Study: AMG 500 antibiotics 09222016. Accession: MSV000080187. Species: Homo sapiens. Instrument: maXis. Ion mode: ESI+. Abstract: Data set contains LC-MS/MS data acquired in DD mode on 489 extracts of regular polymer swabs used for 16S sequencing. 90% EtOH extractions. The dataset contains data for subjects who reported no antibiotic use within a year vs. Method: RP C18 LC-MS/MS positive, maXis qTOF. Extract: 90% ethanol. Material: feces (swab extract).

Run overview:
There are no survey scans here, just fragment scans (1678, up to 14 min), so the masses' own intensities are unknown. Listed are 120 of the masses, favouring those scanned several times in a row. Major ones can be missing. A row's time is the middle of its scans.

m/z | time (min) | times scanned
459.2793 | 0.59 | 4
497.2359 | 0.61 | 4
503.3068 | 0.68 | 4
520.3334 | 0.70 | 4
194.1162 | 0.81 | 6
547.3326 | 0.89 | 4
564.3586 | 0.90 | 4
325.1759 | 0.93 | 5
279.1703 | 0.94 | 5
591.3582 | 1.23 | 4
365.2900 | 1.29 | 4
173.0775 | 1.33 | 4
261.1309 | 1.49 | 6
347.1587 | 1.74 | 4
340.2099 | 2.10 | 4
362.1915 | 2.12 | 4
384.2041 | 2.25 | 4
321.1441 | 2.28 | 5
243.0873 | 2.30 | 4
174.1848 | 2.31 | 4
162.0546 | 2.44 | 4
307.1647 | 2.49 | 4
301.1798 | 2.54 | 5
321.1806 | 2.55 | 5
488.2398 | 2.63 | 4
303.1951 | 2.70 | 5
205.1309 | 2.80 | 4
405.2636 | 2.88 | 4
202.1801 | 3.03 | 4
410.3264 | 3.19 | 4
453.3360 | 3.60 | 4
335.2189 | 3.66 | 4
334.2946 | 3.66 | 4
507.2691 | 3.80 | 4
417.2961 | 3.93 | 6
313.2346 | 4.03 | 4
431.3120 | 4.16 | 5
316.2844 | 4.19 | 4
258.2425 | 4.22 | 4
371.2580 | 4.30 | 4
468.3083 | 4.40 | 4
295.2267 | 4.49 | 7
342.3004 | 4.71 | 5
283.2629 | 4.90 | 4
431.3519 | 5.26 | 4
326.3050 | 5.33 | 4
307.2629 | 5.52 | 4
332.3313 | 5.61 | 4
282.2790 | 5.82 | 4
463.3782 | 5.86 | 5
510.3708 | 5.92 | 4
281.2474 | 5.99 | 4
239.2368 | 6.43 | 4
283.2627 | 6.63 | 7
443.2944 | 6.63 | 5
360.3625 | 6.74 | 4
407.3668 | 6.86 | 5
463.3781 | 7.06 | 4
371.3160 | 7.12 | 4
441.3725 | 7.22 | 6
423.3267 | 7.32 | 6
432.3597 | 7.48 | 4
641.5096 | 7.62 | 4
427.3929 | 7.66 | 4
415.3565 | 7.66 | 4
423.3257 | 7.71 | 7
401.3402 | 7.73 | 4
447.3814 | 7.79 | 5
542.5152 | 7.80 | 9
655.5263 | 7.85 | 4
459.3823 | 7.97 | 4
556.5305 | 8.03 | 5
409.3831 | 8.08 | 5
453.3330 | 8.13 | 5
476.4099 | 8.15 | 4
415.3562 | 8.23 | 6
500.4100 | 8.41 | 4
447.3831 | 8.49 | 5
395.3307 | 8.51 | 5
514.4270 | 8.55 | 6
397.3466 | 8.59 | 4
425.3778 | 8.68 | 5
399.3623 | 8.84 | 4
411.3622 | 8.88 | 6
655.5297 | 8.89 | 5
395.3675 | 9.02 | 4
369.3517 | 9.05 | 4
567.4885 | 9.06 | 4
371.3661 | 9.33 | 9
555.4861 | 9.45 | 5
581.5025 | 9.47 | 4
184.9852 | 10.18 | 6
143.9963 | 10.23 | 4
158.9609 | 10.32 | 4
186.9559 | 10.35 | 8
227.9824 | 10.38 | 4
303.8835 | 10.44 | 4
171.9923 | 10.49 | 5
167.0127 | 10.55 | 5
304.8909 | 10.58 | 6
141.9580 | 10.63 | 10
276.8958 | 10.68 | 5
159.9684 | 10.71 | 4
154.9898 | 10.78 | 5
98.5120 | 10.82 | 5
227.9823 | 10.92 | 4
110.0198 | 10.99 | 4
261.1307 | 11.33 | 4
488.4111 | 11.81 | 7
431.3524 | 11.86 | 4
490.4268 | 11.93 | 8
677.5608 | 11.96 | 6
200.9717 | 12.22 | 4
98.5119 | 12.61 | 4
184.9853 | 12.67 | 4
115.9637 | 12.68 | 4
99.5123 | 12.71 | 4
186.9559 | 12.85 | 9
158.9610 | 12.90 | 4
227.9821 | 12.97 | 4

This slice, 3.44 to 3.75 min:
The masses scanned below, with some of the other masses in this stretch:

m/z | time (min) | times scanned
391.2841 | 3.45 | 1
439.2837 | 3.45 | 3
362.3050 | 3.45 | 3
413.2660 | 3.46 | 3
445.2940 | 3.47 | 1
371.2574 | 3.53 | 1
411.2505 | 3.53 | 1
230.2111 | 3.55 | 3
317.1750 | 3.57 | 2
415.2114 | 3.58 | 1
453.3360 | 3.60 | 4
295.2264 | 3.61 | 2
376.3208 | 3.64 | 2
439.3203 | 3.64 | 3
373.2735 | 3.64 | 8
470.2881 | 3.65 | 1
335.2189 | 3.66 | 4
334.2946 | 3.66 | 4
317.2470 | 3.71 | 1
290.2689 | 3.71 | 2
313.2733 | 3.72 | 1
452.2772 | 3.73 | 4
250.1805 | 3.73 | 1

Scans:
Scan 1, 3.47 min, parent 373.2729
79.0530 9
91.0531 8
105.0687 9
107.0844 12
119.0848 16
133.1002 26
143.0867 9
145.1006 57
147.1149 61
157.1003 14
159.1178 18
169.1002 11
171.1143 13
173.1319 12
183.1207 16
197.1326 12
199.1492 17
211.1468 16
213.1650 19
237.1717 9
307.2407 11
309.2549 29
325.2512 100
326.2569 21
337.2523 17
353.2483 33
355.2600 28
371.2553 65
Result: Ion formula C24H37O3+; adduct and structure open.

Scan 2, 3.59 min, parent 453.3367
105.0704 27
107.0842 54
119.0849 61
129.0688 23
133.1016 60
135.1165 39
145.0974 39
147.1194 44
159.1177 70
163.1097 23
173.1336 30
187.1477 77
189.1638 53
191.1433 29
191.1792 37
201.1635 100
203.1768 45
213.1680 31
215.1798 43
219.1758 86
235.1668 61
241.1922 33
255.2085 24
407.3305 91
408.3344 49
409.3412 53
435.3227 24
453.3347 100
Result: Ion formula probably C30H45O3+. This spectrum alone may not be enough to confirm it.

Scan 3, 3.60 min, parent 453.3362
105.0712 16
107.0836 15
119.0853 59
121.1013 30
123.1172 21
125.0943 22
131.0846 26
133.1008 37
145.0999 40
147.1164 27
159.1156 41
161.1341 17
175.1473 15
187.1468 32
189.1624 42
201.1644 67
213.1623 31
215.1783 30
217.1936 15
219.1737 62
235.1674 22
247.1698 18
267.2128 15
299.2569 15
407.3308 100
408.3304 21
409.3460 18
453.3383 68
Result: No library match. Formula: undetermined. Neutral losses: CO2 to 409.3460, CH2O2 to 407.3308. By mass alone: 159.1156 C12H15+, 147.1164 C11H15+, 133.1008 C10H13+, 131.0846 C10H11+, 121.1013 C9H13+, 119.0853 C9H11+.

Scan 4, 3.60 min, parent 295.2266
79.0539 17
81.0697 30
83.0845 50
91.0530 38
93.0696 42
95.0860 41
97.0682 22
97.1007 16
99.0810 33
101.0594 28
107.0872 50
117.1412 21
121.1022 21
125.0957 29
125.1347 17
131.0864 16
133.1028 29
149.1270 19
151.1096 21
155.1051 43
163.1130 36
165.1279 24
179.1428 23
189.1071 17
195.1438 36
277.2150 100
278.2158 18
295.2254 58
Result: Ion formula C18H31O3+; adduct and structure open. Confidence 1.00.
Peak assignments: 79.0539 C6H7+; 81.0697 C6H9+; 83.0845 C6H11+; 91.0530 C7H7+; 93.0696 C7H9+; 95.0860 C7H11+; 97.1007 C7H13+ (C11H18O3 lost); 99.0810 C6H11O+ (C12H20O2 lost); 101.0594 C5H9O2+ (C13H22O lost); 125.0957 C8H13O+ (C10H18O2 lost); 155.1051 C9H15O2+ (C9H16O lost); 179.1428 C12H19O+ (C6H12O2 lost); 277.2150 C18H29O2+ (H2O lost); 295.2254 C18H31O3+ (precursor)

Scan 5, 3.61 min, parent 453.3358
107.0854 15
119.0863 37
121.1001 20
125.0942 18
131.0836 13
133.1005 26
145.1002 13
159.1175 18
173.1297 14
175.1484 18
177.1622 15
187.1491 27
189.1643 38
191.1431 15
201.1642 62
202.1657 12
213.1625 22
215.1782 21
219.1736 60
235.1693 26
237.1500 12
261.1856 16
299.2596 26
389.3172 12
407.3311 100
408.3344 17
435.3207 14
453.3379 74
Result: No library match. Formula: undetermined. By mass alone: 145.1002 C11H13+, 133.1005 C10H13+, 121.1001 C9H13+, 107.0854 C8H11+.

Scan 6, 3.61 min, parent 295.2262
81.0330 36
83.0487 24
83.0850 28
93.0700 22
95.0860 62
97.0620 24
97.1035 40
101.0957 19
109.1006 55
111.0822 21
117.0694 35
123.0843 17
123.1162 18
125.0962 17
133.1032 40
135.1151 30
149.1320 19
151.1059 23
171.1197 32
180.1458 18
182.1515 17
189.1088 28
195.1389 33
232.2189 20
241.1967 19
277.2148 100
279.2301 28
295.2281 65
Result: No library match. Formula: undetermined. Neutral losses: H2O to 277.2148. By mass alone: 149.1320 C11H17+, 125.0962 C8H13O+, 123.1162 C9H15+, 109.1006 C8H13+, 101.0957 C6H13O+, 93.0700 C7H9+, 83.0850 C6H11+, 83.0487 C5H7O+, 81.0330 C5H5O+.

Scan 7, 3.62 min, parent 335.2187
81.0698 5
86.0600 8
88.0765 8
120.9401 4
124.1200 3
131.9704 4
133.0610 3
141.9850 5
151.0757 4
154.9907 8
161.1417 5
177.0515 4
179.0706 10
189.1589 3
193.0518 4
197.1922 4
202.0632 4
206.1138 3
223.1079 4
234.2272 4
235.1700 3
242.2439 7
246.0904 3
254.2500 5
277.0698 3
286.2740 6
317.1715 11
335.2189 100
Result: Ion formula probably C18H32NaO4+. This scan alone may not settle the call.

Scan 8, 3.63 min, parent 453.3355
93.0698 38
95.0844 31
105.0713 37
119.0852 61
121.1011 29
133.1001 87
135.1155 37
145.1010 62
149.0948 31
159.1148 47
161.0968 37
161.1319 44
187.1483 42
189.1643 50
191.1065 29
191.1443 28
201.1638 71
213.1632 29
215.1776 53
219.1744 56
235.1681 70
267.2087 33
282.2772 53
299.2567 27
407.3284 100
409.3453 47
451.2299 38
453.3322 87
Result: Ion formula C30H45O3+; adduct and structure open. Confidence 0.99.
Peak assignments: 93.0698 C7H9+; 95.0844 C7H11+; 119.0852 C9H11+; 121.1011 C9H13+; 133.1001 C10H13+; 135.1155 C10H15+; 145.1010 C11H13+; 149.0948 C10H13O+; 161.1319 C12H17+; 187.1483 C14H19+; 191.1065 C12H15O2+; 201.1638 C15H21+; 213.1632 C16H21+; 215.1776 C16H23+; 219.1744 C15H23O+; 235.1681 C15H23O2+; 267.2087 C20H27+ (C10H18O3 lost); 299.2567 C18H35O3+ (C12H10 lost); 407.3284 C29H43O+ (CH2O2 lost); 409.3453 C29H45O+ (CO2 lost); 453.3322 C30H45O3+ (precursor)

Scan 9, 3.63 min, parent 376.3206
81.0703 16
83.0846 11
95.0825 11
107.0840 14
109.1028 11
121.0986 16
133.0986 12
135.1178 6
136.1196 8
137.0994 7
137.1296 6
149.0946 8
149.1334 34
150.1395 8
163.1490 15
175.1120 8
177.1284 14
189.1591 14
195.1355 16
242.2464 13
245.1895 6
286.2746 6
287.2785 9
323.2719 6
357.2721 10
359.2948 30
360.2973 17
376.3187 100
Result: Ion formula probably C24H42NO2+.

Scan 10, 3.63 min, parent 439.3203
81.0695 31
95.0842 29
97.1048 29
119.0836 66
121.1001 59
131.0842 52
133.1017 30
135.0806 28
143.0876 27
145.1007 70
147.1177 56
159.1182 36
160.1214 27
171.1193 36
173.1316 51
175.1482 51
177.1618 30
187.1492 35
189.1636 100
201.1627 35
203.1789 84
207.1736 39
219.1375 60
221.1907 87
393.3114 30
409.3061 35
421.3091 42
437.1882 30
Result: Ion formula C29H43O3+; adduct and structure open. Confidence 0.99.
Peak assignments: 81.0695 C6H9+; 95.0842 C7H11+; 121.1001 C9H13+; 131.0842 C10H11+; 135.0806 C9H11O+; 145.1007 C11H13+; 173.1316 C13H17+; 175.1482 C13H19+; 189.1636 C14H21+; 201.1627 C15H21+; 203.1789 C15H23+; 207.1736 C14H23O+; 219.1375 C14H19O2+; 421.3091 C29H41O2+ (H2O lost)

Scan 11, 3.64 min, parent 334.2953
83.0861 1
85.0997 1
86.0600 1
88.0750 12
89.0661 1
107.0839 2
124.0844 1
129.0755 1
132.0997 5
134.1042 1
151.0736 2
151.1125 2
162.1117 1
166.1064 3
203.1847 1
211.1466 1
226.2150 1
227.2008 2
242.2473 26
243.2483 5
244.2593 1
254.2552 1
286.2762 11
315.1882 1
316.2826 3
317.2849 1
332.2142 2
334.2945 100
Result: Ion formula probably C18H40NO4+. This scan alone may not settle the call. Confidence 0.78.
Peak assignments: 83.0861 C6H11+; 88.0750 C4H10NO+; 166.1064 C6H16NO4+ (C12H24 lost); 242.2473 C15H32NO+ (C3H8O3 lost); 316.2826 C18H38NO3+ (H2O lost); 334.2945 C18H40NO4+ (precursor)

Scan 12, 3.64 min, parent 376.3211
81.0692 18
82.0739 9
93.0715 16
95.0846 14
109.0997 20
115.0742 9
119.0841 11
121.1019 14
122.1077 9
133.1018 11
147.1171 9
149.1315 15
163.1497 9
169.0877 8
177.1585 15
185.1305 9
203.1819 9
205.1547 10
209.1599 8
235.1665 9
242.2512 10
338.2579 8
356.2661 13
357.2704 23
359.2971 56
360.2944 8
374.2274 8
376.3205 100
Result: Ion formula probably C24H42NO2+.

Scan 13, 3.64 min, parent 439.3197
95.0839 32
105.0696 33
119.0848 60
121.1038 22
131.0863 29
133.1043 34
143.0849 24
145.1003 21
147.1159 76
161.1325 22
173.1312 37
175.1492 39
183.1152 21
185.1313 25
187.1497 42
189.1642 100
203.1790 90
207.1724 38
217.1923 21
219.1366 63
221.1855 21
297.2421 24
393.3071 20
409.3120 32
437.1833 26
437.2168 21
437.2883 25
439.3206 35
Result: Ion formula C29H43O3+; adduct and structure open.

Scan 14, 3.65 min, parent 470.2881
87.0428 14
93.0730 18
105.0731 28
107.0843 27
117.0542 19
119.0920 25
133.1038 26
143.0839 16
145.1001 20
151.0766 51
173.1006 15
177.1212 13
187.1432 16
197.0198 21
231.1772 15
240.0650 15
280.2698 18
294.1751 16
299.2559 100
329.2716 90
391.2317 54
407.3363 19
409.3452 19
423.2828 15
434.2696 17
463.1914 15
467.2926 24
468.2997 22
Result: Ion formula probably C21H45NO8P+. This ion alone may not settle the call.

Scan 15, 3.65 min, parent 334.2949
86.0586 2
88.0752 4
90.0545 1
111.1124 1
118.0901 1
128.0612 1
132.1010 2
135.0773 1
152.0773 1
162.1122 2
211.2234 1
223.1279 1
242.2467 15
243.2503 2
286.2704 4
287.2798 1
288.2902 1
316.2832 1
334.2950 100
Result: C18H40NO4+; most likely C18H39NO4 as [M+H]+. No structure assigned. Confidence 0.84.
Peak assignments: 88.0752 C4H10NO+; 90.0545 C3H8NO2+; 132.1010 C6H14NO2+; 162.1122 C7H16NO3+ (C11H24O lost); 242.2467 C15H32NO+ (C3H8O3 lost); 316.2832 C18H38NO3+ (H2O lost); 334.2950 C18H40NO4+ (precursor)
Structure candidates for C18H39NO4 [M+H]+, most likely first: CCCCCCCCCCCC[N+]([O-])(CCO)CCOCCO (in silico) 0.12; 3-[2,3-dihydroxypropyl(dodecyl)amino]propane-1,2-diol, CCCCCCCCCCCCN(CC(O)CO)CC(O)CO 0.12; something else 0.76

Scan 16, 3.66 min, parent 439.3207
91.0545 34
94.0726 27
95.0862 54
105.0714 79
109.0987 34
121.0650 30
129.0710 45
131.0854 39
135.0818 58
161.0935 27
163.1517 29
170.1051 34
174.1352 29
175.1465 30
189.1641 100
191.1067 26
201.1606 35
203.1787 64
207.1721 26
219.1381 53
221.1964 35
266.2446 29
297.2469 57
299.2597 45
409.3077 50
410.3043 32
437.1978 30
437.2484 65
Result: Ion formula probably C29H43O3+.

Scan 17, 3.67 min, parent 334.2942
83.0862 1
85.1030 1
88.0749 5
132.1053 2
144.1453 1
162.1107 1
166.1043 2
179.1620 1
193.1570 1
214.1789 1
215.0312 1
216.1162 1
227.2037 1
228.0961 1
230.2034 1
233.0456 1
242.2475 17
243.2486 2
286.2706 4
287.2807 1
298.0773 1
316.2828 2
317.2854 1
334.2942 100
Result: Ion formula probably C18H40NO4+. This scan alone may not settle the call. Confidence 0.76.
Peak assignments: 88.0749 C4H10NO+; 242.2475 C15H32NO+ (C3H8O3 lost); 316.2828 C18H38NO3+ (H2O lost); 334.2942 C18H40NO4+ (precursor)

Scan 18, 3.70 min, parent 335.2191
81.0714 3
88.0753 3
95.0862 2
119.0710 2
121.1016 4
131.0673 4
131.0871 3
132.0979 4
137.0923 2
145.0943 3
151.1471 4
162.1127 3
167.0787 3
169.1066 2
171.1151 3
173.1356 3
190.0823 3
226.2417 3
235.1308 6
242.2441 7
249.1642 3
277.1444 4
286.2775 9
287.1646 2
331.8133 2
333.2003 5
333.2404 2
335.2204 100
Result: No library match. Formula: undetermined. By mass alone: 151.1471 C11H19+, 88.0753 C4H10NO+.

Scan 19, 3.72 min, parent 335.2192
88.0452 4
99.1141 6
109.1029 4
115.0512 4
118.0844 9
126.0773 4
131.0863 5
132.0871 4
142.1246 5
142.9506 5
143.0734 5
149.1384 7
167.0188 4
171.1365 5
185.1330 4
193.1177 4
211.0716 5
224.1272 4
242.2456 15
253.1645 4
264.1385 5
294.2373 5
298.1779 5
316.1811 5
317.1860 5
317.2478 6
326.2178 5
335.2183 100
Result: Ion formula probably C18H32NaO4+. This scan alone may not settle the call.

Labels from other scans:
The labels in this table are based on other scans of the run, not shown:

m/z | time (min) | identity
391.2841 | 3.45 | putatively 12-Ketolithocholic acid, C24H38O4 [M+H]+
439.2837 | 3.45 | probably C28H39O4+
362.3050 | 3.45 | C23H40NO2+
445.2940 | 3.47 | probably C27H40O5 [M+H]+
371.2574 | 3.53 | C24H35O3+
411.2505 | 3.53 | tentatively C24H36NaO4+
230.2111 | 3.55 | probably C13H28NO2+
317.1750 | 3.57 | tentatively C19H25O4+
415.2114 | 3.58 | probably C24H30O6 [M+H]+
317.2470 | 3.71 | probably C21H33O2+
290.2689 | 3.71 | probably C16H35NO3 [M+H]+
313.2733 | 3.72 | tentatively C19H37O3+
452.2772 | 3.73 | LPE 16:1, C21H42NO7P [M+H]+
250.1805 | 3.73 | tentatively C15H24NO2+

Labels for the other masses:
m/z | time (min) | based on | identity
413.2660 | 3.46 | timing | probably [M+Na]+ of the molecule that gives 391.2841 (putatively 12-Ketolithocholic acid)
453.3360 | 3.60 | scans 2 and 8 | tentatively C30H45O3+
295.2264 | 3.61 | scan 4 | C18H31O3+
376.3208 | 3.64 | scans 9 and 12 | tentatively C24H42NO2+
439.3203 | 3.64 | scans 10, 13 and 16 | C29H43O3+
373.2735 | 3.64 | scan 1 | probably C24H37O3+
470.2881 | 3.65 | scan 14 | tentatively C21H45NO8P+
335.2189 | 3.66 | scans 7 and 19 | tentatively C18H32NaO4+
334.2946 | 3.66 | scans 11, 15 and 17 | probably C18H39NO4 [M+H]+

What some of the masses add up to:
- At 3.45 min, 2 masses probably come from one molecule, putatively 12-Ketolithocholic acid (C24H38O4): 391.2841 [M+H]+ and 413.2660 [M+Na]+.